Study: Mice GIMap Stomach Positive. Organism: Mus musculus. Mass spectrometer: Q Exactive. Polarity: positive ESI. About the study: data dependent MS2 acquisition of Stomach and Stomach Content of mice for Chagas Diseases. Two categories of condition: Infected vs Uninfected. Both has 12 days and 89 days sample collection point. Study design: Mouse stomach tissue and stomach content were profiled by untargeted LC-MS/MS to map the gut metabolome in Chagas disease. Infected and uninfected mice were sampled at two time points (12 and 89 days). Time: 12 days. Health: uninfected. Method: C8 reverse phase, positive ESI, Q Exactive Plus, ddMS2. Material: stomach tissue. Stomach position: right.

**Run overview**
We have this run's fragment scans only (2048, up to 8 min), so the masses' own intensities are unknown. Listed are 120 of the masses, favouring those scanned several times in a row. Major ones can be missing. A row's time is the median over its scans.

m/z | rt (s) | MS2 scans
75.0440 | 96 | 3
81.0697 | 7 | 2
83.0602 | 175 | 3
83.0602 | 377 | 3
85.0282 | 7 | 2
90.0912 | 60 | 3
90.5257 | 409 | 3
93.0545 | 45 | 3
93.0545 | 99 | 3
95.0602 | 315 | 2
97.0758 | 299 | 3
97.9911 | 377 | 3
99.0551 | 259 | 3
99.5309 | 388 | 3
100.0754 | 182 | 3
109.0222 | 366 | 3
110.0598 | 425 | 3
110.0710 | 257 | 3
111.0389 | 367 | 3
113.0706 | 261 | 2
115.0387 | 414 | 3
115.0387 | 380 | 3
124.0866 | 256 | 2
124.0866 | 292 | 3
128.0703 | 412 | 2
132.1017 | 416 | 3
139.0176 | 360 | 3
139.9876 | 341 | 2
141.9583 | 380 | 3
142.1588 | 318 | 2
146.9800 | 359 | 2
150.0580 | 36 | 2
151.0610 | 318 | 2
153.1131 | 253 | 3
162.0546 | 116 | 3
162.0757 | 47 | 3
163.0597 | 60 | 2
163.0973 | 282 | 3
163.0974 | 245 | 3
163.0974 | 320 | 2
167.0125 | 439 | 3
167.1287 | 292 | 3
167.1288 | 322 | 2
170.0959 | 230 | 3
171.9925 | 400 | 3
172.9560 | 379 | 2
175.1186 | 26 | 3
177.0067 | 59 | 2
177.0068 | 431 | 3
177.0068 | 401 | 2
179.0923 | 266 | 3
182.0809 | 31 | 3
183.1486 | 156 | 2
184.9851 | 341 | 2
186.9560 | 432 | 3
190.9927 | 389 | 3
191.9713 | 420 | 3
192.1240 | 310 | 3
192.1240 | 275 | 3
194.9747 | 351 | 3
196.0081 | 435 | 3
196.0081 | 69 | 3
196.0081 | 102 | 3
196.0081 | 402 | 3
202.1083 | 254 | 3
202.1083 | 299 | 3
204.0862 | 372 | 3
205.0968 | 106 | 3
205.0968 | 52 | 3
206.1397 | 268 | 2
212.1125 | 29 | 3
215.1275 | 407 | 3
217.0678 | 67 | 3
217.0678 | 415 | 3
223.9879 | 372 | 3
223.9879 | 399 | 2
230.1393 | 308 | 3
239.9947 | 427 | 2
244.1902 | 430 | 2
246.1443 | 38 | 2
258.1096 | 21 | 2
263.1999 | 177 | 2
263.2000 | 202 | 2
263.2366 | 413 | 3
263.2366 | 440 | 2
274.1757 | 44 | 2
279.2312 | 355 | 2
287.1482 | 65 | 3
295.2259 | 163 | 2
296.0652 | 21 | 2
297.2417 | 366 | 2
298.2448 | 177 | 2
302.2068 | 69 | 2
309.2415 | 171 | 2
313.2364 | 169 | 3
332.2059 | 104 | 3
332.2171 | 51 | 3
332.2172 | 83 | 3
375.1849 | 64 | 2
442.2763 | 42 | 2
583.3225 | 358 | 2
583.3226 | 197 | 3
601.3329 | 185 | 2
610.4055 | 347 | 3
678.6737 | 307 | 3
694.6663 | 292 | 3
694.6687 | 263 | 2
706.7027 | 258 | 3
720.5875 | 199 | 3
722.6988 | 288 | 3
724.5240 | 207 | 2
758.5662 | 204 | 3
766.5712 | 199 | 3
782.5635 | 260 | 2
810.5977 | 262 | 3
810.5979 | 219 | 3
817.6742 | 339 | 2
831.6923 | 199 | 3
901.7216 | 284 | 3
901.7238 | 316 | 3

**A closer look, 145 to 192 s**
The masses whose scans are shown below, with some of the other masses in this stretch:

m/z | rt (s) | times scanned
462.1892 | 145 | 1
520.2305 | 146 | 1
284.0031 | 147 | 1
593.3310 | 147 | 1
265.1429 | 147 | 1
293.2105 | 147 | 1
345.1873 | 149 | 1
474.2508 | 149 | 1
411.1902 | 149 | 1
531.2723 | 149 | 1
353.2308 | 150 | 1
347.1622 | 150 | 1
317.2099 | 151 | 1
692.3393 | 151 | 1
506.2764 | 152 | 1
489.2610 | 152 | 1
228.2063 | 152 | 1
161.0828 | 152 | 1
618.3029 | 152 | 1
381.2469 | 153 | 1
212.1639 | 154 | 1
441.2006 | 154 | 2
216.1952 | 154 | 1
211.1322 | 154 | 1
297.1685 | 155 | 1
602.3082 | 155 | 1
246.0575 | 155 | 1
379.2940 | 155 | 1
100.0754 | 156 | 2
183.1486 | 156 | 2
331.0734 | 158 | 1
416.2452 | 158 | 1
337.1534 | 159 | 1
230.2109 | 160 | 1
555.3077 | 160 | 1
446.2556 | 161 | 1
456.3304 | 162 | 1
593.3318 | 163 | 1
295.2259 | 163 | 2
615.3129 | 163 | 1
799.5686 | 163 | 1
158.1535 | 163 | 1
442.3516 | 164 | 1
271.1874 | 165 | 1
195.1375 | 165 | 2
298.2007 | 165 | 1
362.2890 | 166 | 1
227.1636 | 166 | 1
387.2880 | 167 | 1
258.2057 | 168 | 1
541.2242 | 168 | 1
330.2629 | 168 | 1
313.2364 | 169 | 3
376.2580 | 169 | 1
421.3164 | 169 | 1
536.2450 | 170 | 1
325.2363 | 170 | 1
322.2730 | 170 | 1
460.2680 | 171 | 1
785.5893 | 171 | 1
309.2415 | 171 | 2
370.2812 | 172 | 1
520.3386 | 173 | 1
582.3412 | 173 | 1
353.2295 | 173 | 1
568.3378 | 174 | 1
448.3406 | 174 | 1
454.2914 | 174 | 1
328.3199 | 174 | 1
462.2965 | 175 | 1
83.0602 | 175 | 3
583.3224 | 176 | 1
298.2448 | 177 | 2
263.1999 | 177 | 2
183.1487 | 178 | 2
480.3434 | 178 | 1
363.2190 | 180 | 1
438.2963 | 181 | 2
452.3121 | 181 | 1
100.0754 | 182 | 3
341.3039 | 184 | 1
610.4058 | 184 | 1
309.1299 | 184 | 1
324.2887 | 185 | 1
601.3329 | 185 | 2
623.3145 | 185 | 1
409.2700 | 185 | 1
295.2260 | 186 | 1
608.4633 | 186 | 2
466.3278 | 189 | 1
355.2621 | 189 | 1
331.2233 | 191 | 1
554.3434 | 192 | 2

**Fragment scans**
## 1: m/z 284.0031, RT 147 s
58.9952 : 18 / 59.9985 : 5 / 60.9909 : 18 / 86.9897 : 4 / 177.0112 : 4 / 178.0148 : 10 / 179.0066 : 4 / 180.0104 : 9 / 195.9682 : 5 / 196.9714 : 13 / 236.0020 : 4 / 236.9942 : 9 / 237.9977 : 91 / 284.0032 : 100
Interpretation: Losses from the precursor: CH2O2 to 237.9977. Formula candidates: C11H10NO4S2+ 0.13. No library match.

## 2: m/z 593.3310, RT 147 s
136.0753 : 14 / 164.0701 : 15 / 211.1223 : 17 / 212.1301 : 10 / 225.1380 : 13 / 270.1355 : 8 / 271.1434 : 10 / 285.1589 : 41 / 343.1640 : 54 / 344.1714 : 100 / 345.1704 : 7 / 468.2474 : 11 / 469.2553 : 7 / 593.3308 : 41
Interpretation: C33H45N4O6+; most likely C33H44N4O6 as [M+H]+. No structure assigned. Confidence 0.74. Likely class: Tetrapyrroles and derivatives.
Ranked candidates for C33H44N4O6 [M+H]+:
  0.17 CCC1=C(C)C(CC2=NC(=Cc3[nH]c(CC4NC(=O)C(C)C4CC)c(C)c3CCC(=O)O)C(CCC(=O)O)=C2C)NC1=O (in silico)
  0.83 something else
Assigned peaks:
  136.0753: C8H10NO+
  164.0701: C9H10NO2+
  211.1223: C14H15N2+
  212.1301: C14H16N2+•
  225.1380: C15H17N2+
  271.1434: C16H19N2O2+
  285.1589: C17H21N2O2+
  343.1640: C19H23N2O4+
  344.1714: C19H24N2O4+•
  468.2474: C26H34N3O5+
  593.3308: C33H45N4O6+ (precursor)

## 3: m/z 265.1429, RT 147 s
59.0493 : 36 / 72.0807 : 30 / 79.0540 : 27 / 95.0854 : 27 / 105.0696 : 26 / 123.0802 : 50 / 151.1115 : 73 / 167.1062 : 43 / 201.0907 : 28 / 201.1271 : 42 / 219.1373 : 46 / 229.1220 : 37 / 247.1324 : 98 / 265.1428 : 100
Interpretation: Losses from the precursor: H2O to 247.1324, 2 H2O to 229.1220, CH2O2 to 219.1373, CH2O2 + H2O to 201.1271. By mass alone: 151.1115 C10H15O+, 123.0802 C8H11O+, 105.0696 C8H9+, 95.0854 C7H11+, 79.0540 C6H7+, 72.0807 C4H10N+, 59.0493 C3H7O+. Formula: undetermined. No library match.

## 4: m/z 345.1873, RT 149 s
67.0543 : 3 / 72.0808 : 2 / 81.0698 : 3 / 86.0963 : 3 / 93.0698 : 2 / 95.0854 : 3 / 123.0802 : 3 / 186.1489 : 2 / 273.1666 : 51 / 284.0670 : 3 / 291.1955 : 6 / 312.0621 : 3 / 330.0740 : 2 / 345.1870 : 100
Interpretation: C15H30NaO7+; most likely C15H30O7 as [M+Na]+. No structure assigned. This ion alone may not settle the call. Confidence 0.90.
Assigned peaks:
  67.0543: C5H7+
  81.0698: C6H9+
  93.0698: C7H9+
  95.0854: C7H11+
  123.0802: C8H11O+
  273.1666: C12H26NaO5+ (C3H4O2 lost)
  345.1870: C15H30NaO7+ (precursor)

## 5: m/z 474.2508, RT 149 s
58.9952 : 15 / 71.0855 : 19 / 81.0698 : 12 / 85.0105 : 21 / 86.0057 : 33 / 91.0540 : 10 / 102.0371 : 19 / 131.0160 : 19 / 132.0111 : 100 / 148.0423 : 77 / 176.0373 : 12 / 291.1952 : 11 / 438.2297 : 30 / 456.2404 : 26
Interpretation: C23H40NO7S+; most likely C23H39NO7S as [M+H]+. No structure assigned. Confidence 0.86. Likely class: Carboxylic acids and derivatives.
Assigned peaks:
  58.9952: C2H3S+
  71.0855: C5H11+
  81.0698: C6H9+
  85.0105: C4H5S+
  86.0057: C3H4NS+
  91.0540: C7H7+
  102.0371: C4H8NS+
  131.0160: C5H7O2S+
  132.0111: C4H6NO2S+
  148.0423: C5H10NO2S+
  176.0373: C6H10NO3S+
  291.1952: C18H27O3+
  438.2297: C23H36NO5S+ (2 H2O lost)
  456.2404: C23H38NO6S+ (H2O lost)

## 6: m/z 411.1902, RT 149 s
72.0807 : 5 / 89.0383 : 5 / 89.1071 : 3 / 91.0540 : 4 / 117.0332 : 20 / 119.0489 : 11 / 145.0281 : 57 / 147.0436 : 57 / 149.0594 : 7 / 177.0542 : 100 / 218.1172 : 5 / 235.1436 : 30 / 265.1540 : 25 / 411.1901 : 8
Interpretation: Likely COc1cc(C=CC(=O)NCCCCNC(=O)C=Cc2ccc(O)cc2)ccc1O (C23H26N2O5, [M+H]+). Confidence 0.73.
Ranked candidates for C23H26N2O5 [M+H]+:
  0.73 COc1cc(C=CC(=O)NCCCCNC(=O)C=Cc2ccc(O)cc2)ccc1O
  0.04 Coumaroyl feruloylputrescine, COc1cc(C=CC(=O)N(CCCCN)C(=O)C=Cc2ccc(O)cc2)ccc1O
  0.23 something else
Assigned peaks:
  72.0807: C4H10N+
  89.0383: C7H5+
  91.0540: C7H7+ benzyl/tropylium
  117.0332: C8H5O+
  119.0489: C8H7O+ (*C=Cc1ccc(O)cc1)
  145.0281: C9H5O2+
  147.0436: C9H7O2+ coumaroyl acylium
  149.0594: C9H9O2+
  177.0542: C10H9O3+ feruloyl acylium
  218.1172: C13H16NO2+ (*CCCCNC(=O)C=Cc1ccc(O)cc1)
  235.1436: C13H19N2O2+ (*NCCCCNC(=O)C=Cc1ccc(O)cc1)
  265.1540: C14H21N2O3+
  411.1901: C23H27N2O5+ (precursor)

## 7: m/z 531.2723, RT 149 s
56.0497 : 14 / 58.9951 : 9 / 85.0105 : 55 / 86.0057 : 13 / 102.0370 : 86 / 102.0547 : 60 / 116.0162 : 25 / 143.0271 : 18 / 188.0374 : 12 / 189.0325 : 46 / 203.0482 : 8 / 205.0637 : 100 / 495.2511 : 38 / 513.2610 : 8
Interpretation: Losses from the precursor: 2 H2O to 495.2511. Formula candidates: C25H43N2O8S+ 0.77. Top candidate: [M+H]+ of C25H42N2O8S. Assuming C25H43N2O8S+: fragments: 513.2610 C25H41N2O7S+, 495.2511 C25H39N2O6S+, 188.0374 C7H10NO3S+, 143.0271 C5H7N2OS+, 116.0162 C4H6NOS+, 102.0547 C4H8NO2+, 102.0370 C4H8NS+, 86.0057 C3H4NS+, 85.0105 C4H5S+, 58.9951 C2H3S+, 56.0497 C3H6N+. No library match.

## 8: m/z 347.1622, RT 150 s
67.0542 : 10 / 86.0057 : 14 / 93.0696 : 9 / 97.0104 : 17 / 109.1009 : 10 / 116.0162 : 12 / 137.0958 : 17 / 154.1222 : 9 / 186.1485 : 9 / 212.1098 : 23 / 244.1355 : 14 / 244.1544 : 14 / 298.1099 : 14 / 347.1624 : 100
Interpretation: Best ion formula, uncertain: C15H27N2O5S+. This ion alone may not settle the call. Confidence 0.81.
Assigned peaks:
  67.0542: C5H7+
  86.0057: C3H4NS+
  93.0696: C7H9+
  97.0104: C5H5S+
  109.1009: C8H13+
  116.0162: C4H6NOS+
  137.0958: C9H13O+
  154.1222: C9H16NO+
  186.1485: C10H20NO2+
  212.1098: C11H18NOS+
  244.1355: C12H22NO2S+
  244.1544: C12H22NO4+
  298.1099: C14H20NO4S+
  347.1624: C15H27N2O5S+ (precursor)

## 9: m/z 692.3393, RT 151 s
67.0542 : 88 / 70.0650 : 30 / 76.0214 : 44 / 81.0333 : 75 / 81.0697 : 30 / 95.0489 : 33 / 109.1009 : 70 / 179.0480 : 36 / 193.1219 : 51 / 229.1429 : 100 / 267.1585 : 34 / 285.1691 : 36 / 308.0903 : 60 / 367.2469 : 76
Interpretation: By mass alone: 109.1009 C8H13+, 95.0489 C6H7O+, 81.0697 C6H9+, 81.0333 C5H5O+, 70.0650 C4H8N+, 67.0542 C5H7+. Formula candidates: C37H51NNaO10+ 0.09. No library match.

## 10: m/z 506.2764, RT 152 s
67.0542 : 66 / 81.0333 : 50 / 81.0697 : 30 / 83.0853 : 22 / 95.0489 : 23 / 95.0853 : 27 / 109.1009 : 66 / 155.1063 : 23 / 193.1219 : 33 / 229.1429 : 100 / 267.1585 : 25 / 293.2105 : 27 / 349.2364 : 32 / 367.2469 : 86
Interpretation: Formula candidates: C24H44NO8S+ 0.77. Assuming C24H44NO8S+: assigned product ions: 367.2469 C21H35O5+, 349.2364 C21H33O4+, 293.2105 C18H29O3+, 267.1585 C15H23O4+, 229.1429 C12H21O4+, 193.1219 C12H17O2+, 155.1063 C9H15O2+, 109.1009 C8H13+, 95.0853 C7H11+, 95.0489 C6H7O+, 83.0853 C6H11+, 81.0697 C6H9+, 81.0333 C5H5O+, 67.0542 C5H7+. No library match.

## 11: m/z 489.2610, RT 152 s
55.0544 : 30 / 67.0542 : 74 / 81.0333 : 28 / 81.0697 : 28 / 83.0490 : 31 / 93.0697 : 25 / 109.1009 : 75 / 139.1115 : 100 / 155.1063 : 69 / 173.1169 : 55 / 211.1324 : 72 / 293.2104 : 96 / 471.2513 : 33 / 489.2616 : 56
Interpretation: Best ion formula, uncertain: C23H41N2O7S+. This ion alone may not settle the call. Confidence 0.53.
Assigned peaks:
  55.0544: C4H7+
  67.0542: C5H7+
  81.0333: C5H5O+
  81.0697: C6H9+
  83.0490: C5H7O+
  93.0697: C7H9+
  109.1009: C8H13+
  139.1115: C9H15O+
  155.1063: C9H15O2+
  173.1169: C9H17O3+
  211.1324: C12H19O3+
  293.2104: C18H29O3+
  471.2513: C23H39N2O6S+ (H2O lost)
  489.2616: C23H41N2O7S+ (precursor)

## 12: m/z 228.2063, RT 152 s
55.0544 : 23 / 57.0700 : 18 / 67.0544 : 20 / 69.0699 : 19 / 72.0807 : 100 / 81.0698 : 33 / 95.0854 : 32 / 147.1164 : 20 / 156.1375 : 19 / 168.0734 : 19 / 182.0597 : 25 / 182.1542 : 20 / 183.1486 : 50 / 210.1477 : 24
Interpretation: Composition C12H26N3O+; not identified further. A better scan would help confirm this. Confidence 0.94.
Assigned peaks:
  55.0544: C4H7+
  57.0700: C4H9+
  67.0544: C5H7+
  69.0699: C5H9+
  72.0807: C4H10N+
  81.0698: C6H9+
  95.0854: C7H11+
  156.1375: C9H18NO+ (C3H8N2 lost)
  182.1542: C11H20NO+ (CH6N2 lost)
  183.1486: C10H19N2O+ (C2H7N lost)

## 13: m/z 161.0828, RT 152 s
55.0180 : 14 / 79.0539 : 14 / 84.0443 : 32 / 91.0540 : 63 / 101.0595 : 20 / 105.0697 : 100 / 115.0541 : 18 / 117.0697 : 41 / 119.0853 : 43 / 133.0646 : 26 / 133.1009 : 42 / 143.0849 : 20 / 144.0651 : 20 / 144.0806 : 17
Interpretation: By mass alone: 144.0806 C10H10N+, 119.0853 C9H11+, 117.0697 C9H9+, 115.0541 C9H7+, 105.0697 C8H9+, 91.0540 C7H7+, 84.0443 C4H6NO+, 55.0180 C3H3O+. Formula: undetermined. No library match.

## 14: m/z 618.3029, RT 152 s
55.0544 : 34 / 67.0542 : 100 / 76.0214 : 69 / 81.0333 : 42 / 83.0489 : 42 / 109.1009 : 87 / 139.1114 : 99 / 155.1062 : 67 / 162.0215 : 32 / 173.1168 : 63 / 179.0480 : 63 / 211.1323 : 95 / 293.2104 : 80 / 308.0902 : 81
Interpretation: Best ion formula, uncertain: C28H48N3O10S+. This ion alone may not settle the call. Confidence 0.61.
Assigned peaks:
  55.0544: C4H7+
  67.0542: C5H7+
  76.0214: C2H6NS+
  81.0333: C5H5O+
  83.0489: C5H7O+
  109.1009: C8H13+
  139.1114: C9H15O+
  155.1062: C9H15O2+
  162.0215: C5H8NO3S+
  173.1168: C9H17O3+
  211.1323: C12H19O3+
  293.2104: C18H29O3+

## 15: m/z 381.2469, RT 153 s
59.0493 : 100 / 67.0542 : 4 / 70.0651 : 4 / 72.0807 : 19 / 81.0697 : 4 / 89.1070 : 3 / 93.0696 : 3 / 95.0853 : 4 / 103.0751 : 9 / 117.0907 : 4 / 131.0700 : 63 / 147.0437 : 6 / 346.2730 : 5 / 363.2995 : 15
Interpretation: Best ion formula, uncertain: C18H37O8+. Confidence 0.55.
Ranked candidates for C18H36O8 [M+H]+:
  0.12 CC(O)COC(C)COC(C)COC(C)C(=O)OC(C)COC(C)CO
  0.08 CC(O)COC(C)COC(C)COC(C)COC(C)COC(C)C(=O)O (in silico)
  0.80 something else
Assigned peaks:
  59.0493: C3H7O+
  103.0751: C5H11O2+
  131.0700: C6H11O3+
  147.0437: C9H7O2+

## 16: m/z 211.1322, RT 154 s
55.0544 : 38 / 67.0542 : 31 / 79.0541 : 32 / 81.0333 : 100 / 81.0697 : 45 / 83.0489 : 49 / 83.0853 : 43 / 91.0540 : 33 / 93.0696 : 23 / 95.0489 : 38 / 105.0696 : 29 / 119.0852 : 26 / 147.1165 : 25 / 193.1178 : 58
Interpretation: Losses from the precursor: CH2O2 + H2O to 147.1165. By mass alone: 147.1165 C11H15+, 119.0852 C9H11+, 105.0696 C8H9+, 95.0489 C6H7O+, 93.0696 C7H9+, 91.0540 C7H7+, 83.0853 C6H11+, 83.0489 C5H7O+, 81.0697 C6H9+, 81.0333 C5H5O+, 79.0541 C6H7+, 67.0542 C5H7+, 55.0544 C4H7+. Formula: undetermined. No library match.

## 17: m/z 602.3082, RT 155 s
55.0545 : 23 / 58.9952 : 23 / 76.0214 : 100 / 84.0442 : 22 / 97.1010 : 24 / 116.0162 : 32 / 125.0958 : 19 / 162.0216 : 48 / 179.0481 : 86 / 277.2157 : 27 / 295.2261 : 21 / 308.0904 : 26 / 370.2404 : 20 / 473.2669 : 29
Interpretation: C28H48N3O9S+; most likely C28H47N3O9S as [M+H]+. No structure assigned. Confidence 0.83. Likely class: Carboxylic acids and derivatives.
Assigned peaks:
  55.0545: C4H7+
  58.9952: C2H3S+
  76.0214: C2H6NS+
  84.0442: C4H6NO+
  97.1010: C7H13+
  116.0162: C4H6NOS+
  125.0958: C8H13O+
  162.0216: C5H8NO3S+
  277.2157: C18H29O2+
  295.2261: C18H31O3+
  370.2404: C20H36NO3S+
  473.2669: C23H41N2O6S+

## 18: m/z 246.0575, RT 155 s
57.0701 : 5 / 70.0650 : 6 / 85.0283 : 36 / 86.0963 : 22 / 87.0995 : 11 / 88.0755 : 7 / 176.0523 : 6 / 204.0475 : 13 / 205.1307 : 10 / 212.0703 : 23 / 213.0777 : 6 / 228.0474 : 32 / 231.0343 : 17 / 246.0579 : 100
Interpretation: C13H12NO2S+; most likely C13H11NO2S as [M+H]+. No structure assigned. Confidence 0.80.
Assigned peaks:
  85.0283: C4H5O2+
  176.0523: C10H10NS+ (C3H2O2 lost)
  204.0475: C11H10NOS+ (C2H2O lost)
  212.0703: C13H10NO2+ (H2S lost)
  213.0777: C13H11NO2+•
  228.0474: C13H10NOS+ (H2O lost)
  231.0343: C12H9NO2S+•
  246.0579: C13H12NO2S+ (precursor)

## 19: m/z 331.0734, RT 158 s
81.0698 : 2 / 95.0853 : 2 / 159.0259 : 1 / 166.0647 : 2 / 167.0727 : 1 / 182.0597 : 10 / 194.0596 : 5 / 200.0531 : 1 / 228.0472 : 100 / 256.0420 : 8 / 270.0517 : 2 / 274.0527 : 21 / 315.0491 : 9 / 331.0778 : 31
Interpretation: Formula candidates: C16H15N2O4S+ 0.74. Top candidate: [M+H]+ of C16H14N2O4S. Assuming C16H15N2O4S+: assigned product ions: 274.0527 C14H12NO3S+, 256.0420 C14H10NO2S+, 228.0472 C13H10NOS+, 194.0596 C13H8NO+, 182.0597 C12H8NO+. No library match.

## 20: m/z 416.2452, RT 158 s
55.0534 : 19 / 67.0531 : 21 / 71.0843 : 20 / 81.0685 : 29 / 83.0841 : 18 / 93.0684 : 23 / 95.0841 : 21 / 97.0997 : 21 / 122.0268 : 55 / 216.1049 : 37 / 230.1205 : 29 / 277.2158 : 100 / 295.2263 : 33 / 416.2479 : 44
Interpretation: C21H38NO5S+; most likely C21H37NO5S as [M+H]+. No structure assigned. Confidence 0.74.
Assigned peaks:
  55.0534: C4H7+
  122.0268: C3H8NO2S+
  216.1049: C10H18NO2S+
  230.1205: C11H20NO2S+
  277.2158: C18H29O2+
  295.2263: C18H31O3+
  416.2479: C21H38NO5S+ (precursor)

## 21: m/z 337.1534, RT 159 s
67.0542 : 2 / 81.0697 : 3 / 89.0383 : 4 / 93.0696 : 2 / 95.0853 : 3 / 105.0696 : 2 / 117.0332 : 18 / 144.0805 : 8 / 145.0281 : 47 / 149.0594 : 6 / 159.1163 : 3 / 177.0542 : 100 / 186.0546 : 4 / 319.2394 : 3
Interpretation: Likely COc1cc(C=CC(=O)NCCc2c[nH]c3ccccc23)ccc1O (C20H20N2O3, [M+H]+). Confidence 0.76.
Ranked candidates for C20H20N2O3 [M+H]+:
  0.76 COc1cc(C=CC(=O)NCCc2c[nH]c3ccccc23)ccc1O
  0.24 something else
Assigned peaks:
  89.0383: C7H5+
  117.0332: C8H5O+
  144.0805: C10H10N+ (*CCc1c[nH]c2ccccc12)
  145.0281: C9H5O2+
  149.0594: C9H9O2+ (*C=Cc1ccc(O)c(OC)c1)
  177.0542: C10H9O3+ feruloyl acylium

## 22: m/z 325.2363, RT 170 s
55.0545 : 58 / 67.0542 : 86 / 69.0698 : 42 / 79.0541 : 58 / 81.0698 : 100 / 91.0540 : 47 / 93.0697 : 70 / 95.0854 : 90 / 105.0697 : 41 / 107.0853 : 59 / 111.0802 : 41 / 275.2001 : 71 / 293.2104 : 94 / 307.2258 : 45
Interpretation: Tentatively the lipid FA 18:3;O2 methyl ester (C19H32O4, [M+H]+). Confidence 0.61.
Assigned peaks:
  55.0545: C4H7+
  67.0542: C5H7+
  69.0698: C5H9+
  79.0541: C6H7+
  81.0698: C6H9+
  91.0540: C7H7+
  93.0697: C7H9+
  95.0854: C7H11+
  105.0697: C8H9+
  107.0853: C8H11+
  111.0802: C7H11O+
  275.2001: C18H27O2+
  293.2104: C18H29O3+ (CH4O lost)
  307.2258: C19H31O3+ (H2O lost)

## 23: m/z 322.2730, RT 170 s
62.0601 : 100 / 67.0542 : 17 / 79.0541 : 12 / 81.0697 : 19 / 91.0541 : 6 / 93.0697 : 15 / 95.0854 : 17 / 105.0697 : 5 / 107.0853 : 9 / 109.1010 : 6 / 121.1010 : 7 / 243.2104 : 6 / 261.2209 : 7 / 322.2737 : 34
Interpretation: Tentatively the lipid NAE 18:3 (C20H35NO2, [M+H]+). Confidence 0.98.
Assigned peaks:
  62.0601: C2H8NO+
  67.0542: C5H7+
  79.0541: C6H7+
  81.0697: C6H9+
  91.0541: C7H7+
  93.0697: C7H9+
  95.0854: C7H11+
  105.0697: C8H9+
  107.0853: C8H11+
  109.1010: C8H13+
  121.1010: C9H13+
  243.2104: C18H27+
  261.2209: C18H29O+ (C2H7NO lost)
  322.2737: C20H36NO2+ (precursor)

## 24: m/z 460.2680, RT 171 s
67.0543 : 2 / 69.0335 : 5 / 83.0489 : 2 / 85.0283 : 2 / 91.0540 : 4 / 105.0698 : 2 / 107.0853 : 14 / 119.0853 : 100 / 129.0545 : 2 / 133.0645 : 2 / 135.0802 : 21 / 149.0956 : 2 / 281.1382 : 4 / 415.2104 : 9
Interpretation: Formula candidates: C26H38NO6+ 0.87. Assuming C26H38NO6+: peaks explained: 415.2104 C24H31O6+, 281.1382 C15H21O5+, 135.0802 C9H11O+, 119.0853 C9H11+, 107.0853 C8H11+, 91.0540 C7H7+, 69.0335 C4H5O+. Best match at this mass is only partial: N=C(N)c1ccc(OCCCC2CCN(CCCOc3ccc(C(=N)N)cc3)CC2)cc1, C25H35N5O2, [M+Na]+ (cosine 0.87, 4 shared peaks).

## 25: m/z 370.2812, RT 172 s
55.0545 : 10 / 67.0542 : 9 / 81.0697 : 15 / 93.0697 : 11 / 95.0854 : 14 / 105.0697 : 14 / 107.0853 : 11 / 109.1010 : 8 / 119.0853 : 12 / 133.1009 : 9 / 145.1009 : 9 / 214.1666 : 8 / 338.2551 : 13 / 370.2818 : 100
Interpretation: C25H37O2+; most likely C25H40O4 as [M+H-2H2O]+. No structure assigned. Confidence 0.75. Likely class: Steroids and steroid derivatives. What was isolated is the M+1 isotope of that ion.

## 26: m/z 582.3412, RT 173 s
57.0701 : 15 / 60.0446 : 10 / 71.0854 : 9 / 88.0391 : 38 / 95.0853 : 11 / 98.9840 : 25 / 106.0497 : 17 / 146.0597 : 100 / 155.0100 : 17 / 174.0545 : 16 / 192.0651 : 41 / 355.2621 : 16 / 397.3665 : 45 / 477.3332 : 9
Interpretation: C34H48NO7+; most likely C34H47NO7 as [M+H]+. No structure assigned. Confidence 0.91. Likely class: Steroids and steroid derivatives. A better scan would help confirm this.
Ranked candidates for C34H47NO7 [M+H]+:
  0.15 CC(CCC(=O)O)C1CCC2C3C(O)CC4CC(OC(=O)CC5C(=O)Nc6ccccc65)CCC4(C)C3CC(O)C12C (in silico)
  0.85 something else
Assigned peaks:
  57.0701: C4H9+
  60.0446: C2H6NO+
  71.0854: C5H11+
  88.0391: C3H6NO2+
  95.0853: C7H11+
  106.0497: C3H8NO3+
  146.0597: C9H8NO+
  174.0545: C10H8NO2+
  192.0651: C10H10NO3+
  355.2621: C24H35O2+

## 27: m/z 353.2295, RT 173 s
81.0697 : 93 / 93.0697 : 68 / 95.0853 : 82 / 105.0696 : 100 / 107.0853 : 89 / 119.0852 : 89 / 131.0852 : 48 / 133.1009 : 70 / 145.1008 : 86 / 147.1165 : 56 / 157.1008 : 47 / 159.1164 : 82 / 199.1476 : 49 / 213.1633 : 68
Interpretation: Best ion formula, uncertain: C18H34NaO5+. Confidence 0.76.
Assigned peaks:
  81.0697: C6H9+
  93.0697: C7H9+
  95.0853: C7H11+
  105.0696: C8H9+
  107.0853: C8H11+
  119.0852: C9H11+
  131.0852: C10H11+
  133.1009: C10H13+
  145.1008: C11H13+
  147.1165: C11H15+
  157.1008: C12H13+
  159.1164: C12H15+
  199.1476: C15H19+
  213.1633: C16H21+

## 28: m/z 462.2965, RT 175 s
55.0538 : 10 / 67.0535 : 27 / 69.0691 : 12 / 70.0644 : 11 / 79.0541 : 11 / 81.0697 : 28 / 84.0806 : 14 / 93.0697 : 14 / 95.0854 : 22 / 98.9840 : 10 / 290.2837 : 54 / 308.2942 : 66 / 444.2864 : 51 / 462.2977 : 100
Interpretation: Likely the lipid LPE O-18:3 (C23H44NO6P, [M+H]+). Confidence 0.85.
Assigned peaks:
  55.0538: C4H7+
  67.0535: C5H7+
  69.0691: C5H9+
  70.0644: C4H8N+
  79.0541: C6H7+
  81.0697: C6H9+
  84.0806: C5H10N+
  93.0697: C7H9+
  95.0854: C7H11+
  98.9840: H4O4P+
  290.2837: C20H36N+
  308.2942: C20H38NO+
  444.2864: C23H43NO5P+ (H2O lost)
  462.2977: C23H45NO6P+ (precursor)

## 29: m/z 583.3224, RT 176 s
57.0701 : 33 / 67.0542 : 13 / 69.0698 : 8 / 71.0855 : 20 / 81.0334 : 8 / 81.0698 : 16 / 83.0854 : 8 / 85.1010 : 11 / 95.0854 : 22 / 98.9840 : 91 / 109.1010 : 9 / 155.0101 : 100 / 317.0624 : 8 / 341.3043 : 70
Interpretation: Tentatively the lipid LPI 18:0 (C27H53O12P, [M+H-H2O]+). Confidence 0.53.
Assigned peaks:
  57.0701: C4H9+
  67.0542: C5H7+
  69.0698: C5H9+
  71.0855: C5H11+
  81.0334: C5H5O+
  81.0698: C6H9+
  83.0854: C6H11+
  85.1010: C6H13+
  95.0854: C7H11+
  98.9840: H4O4P+
  109.1010: C8H13+
  155.0101: C3H8O5P+
  317.0624: C9H18O10P+
  341.3043: C21H41O3+

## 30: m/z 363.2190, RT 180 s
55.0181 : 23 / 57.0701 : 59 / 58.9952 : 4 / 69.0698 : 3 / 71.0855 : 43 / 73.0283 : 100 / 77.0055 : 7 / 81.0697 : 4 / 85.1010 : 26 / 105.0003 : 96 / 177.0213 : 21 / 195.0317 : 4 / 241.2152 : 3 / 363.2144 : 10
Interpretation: Best ion formula, uncertain: C18H35O5S+. Confidence 0.80.
Ranked candidates for C18H34O5S [M+H]+:
  0.17 CCCCCCCCCCCCOC(=O)CCS(=O)CCC(=O)O (in silico)
  0.83 something else
Assigned peaks:
  55.0181: C3H3O+
  57.0701: C4H9+
  71.0855: C5H11+
  73.0283: C3H5O2+
  77.0055: C2H5OS+
  85.1010: C6H13+
  105.0003: C3H5O2S+
  177.0213: C6H9O4S+
  195.0317: C6H11O5S+

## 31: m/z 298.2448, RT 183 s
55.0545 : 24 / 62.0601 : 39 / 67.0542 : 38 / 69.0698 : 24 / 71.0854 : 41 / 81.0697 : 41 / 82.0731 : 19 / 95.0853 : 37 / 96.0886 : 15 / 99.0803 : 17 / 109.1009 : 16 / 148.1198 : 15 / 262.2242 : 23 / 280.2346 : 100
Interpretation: Composition C18H33O3+; not identified further. What was isolated is the M+1 isotope of that ion. Confidence 0.98.

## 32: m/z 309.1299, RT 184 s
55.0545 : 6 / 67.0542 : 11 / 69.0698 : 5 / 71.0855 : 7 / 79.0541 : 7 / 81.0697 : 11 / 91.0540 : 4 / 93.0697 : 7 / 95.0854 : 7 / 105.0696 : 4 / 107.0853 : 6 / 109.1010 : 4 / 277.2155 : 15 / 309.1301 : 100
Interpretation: Best ion formula, uncertain: C14H22NaO6+. This ion alone may not settle the call. Confidence 0.82.
Assigned peaks:
  55.0545: C4H7+
  67.0542: C5H7+
  69.0698: C5H9+
  71.0855: C5H11+
  79.0541: C6H7+
  81.0697: C6H9+
  91.0540: C7H7+
  93.0697: C7H9+
  95.0854: C7H11+
  105.0696: C8H9+
  107.0853: C8H11+
  109.1010: C8H13+
  309.1301: C14H22NaO6+ (precursor)

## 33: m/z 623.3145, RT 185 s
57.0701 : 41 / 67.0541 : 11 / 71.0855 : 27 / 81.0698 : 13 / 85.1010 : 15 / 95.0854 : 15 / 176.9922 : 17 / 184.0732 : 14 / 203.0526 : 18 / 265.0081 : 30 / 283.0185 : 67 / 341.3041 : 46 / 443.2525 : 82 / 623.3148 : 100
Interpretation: Losses from the precursor: C6H12O6 to 443.2525. By mass alone: 95.0854 C7H11+, 85.1010 C6H13+, 81.0698 C6H9+, 71.0855 C5H11+, 67.0541 C5H7+, 57.0701 C4H9+. Formula: undetermined. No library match.

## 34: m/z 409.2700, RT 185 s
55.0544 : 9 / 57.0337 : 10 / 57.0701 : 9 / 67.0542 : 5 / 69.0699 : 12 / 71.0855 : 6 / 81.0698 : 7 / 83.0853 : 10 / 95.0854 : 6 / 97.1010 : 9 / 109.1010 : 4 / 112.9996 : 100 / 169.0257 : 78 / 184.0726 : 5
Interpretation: C20H42O6P+; most likely C20H41O6P as [M+H]+. No structure assigned. Confidence 0.90.
Ranked candidates for C20H41O6P [M+H]+:
  0.19 CCCCCCCCCCCCCCCC1OCC(COP(=O)(O)OC)O1 (in silico)
  0.81 something else
Assigned peaks:
  55.0544: C4H7+
  57.0337: C3H5O+
  57.0701: C4H9+
  67.0542: C5H7+
  69.0699: C5H9+
  71.0855: C5H11+
  81.0698: C6H9+
  83.0853: C6H11+
  95.0854: C7H11+
  97.1010: C7H13+
  112.9996: CH6O4P+
  169.0257: C4H10O5P+

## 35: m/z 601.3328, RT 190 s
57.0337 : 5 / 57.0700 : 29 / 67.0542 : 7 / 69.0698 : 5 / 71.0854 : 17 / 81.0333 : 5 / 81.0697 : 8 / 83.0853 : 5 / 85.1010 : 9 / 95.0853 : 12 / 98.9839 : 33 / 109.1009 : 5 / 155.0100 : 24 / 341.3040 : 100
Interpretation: [M+H]+ of LPI 18:0, C27H53O12P. Confidence 0.95.
Assigned peaks:
  57.0337: C3H5O+
  57.0700: C4H9+
  67.0542: C5H7+
  69.0698: C5H9+
  71.0854: C5H11+
  81.0333: C5H5O+
  81.0697: C6H9+
  83.0853: C6H11+
  85.1010: C6H13+
  95.0853: C7H11+
  98.9839: H4O4P+
  109.1009: C8H13+
  155.0100: C3H8O5P+
  341.3040: C21H41O3+

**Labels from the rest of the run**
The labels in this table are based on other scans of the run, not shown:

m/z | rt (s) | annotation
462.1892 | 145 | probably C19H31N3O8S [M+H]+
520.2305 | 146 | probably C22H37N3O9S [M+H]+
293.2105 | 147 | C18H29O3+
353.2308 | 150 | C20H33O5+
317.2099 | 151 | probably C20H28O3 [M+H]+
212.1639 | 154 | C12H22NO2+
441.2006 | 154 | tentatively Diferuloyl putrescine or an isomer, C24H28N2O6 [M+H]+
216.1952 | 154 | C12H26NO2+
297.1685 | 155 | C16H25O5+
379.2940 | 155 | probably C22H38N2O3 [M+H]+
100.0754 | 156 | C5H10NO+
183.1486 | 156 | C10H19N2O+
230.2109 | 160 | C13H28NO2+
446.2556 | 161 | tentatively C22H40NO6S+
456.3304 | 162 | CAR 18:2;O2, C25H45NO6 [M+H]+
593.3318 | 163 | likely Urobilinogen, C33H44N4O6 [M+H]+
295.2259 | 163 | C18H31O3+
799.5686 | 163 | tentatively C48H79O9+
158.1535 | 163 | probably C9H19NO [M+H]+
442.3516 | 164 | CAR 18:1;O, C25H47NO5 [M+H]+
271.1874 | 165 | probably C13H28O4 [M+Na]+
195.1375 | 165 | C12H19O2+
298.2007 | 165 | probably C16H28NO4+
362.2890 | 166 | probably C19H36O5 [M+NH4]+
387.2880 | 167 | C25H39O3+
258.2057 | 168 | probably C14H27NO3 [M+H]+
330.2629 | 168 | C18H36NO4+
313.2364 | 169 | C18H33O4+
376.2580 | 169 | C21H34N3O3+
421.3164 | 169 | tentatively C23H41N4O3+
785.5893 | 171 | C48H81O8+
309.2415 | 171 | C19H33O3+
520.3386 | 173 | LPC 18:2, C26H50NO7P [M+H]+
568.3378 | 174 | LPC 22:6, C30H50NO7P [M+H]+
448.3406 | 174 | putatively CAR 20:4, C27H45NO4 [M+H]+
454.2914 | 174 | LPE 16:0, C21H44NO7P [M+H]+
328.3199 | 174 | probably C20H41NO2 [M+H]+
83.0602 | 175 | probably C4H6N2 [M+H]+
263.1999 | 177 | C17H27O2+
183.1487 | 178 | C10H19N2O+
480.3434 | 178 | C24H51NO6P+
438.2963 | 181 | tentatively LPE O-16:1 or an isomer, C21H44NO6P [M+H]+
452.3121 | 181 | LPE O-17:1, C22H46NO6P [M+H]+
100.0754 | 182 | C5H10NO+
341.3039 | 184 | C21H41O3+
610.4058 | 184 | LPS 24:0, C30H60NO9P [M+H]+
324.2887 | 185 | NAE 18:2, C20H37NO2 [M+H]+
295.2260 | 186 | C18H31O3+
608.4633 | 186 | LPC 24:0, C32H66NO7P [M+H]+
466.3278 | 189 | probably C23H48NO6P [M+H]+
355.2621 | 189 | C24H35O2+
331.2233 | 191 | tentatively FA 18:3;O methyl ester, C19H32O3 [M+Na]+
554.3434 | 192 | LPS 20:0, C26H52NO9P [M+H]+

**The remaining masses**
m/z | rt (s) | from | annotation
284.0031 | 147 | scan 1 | unlabelled
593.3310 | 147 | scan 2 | probably C33H44N4O6 [M+H]+
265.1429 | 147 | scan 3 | unlabelled
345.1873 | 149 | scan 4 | probably C15H30O7 [M+Na]+
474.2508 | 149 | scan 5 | probably C23H39NO7S [M+H]+
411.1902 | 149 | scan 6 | likely COc1cc(C=CC(=O)NCCCCNC(=O)C=Cc2ccc(O)cc2)ccc1O, C23H26N2O5 [M+H]+
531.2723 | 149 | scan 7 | unlabelled
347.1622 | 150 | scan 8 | tentatively C15H27N2O5S+
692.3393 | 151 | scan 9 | unlabelled
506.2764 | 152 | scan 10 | unlabelled
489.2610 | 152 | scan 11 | tentatively C23H41N2O7S+
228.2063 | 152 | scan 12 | probably C12H26N3O+
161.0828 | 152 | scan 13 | unlabelled
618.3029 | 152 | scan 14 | tentatively C28H48N3O10S+
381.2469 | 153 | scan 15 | tentatively C18H37O8+
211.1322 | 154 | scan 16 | unlabelled
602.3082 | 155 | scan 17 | probably C28H47N3O9S [M+H]+
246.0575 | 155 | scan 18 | probably C13H11NO2S [M+H]+
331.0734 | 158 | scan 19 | unlabelled
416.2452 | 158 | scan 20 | probably C21H37NO5S [M+H]+
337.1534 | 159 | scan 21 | likely COc1cc(C=CC(=O)NCCc2c[nH]c3ccccc23)ccc1O, C20H20N2O3 [M+H]+
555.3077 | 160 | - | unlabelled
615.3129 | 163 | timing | probably [M+Na]+ of the molecule that gives 593.3318 (likely Urobilinogen)
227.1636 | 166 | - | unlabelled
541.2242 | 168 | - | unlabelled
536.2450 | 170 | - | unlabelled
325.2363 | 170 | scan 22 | tentatively FA 18:3;O2 methyl ester, C19H32O4 [M+H]+
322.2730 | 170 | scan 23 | tentatively NAE 18:3, C20H35NO2 [M+H]+
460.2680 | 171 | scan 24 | unlabelled
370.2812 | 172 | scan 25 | perhaps an isotope peak of C25H37O2+
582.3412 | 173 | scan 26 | probably C34H47NO7 [M+H]+
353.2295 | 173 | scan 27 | tentatively C18H34NaO5+
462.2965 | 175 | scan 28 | likely LPE O-18:3, C23H44NO6P [M+H]+
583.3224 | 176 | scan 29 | tentatively LPI 18:0, C27H53O12P [M+H-H2O]+
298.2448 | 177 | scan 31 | perhaps an isotope peak of C18H33O3+
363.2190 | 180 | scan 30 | tentatively C18H35O5S+
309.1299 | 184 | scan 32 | tentatively C14H22NaO6+
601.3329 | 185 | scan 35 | LPI 18:0, C27H53O12P [M+H]+
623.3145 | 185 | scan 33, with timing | probably [M+Na]+ of the molecule that gives 601.3329 (LPI 18:0)
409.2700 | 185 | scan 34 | probably C20H41O6P [M+H]+

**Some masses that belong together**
- At 163 s, 2 masses probably come from one molecule, likely Urobilinogen (C33H44N4O6): 593.3318 [M+H]+ and 615.3129 [M+Na]+.
- At 185 s, 2 masses probably come from one molecule, LPI 18:0 (C27H53O12P): 601.3329 [M+H]+ and 623.3145 [M+Na]+.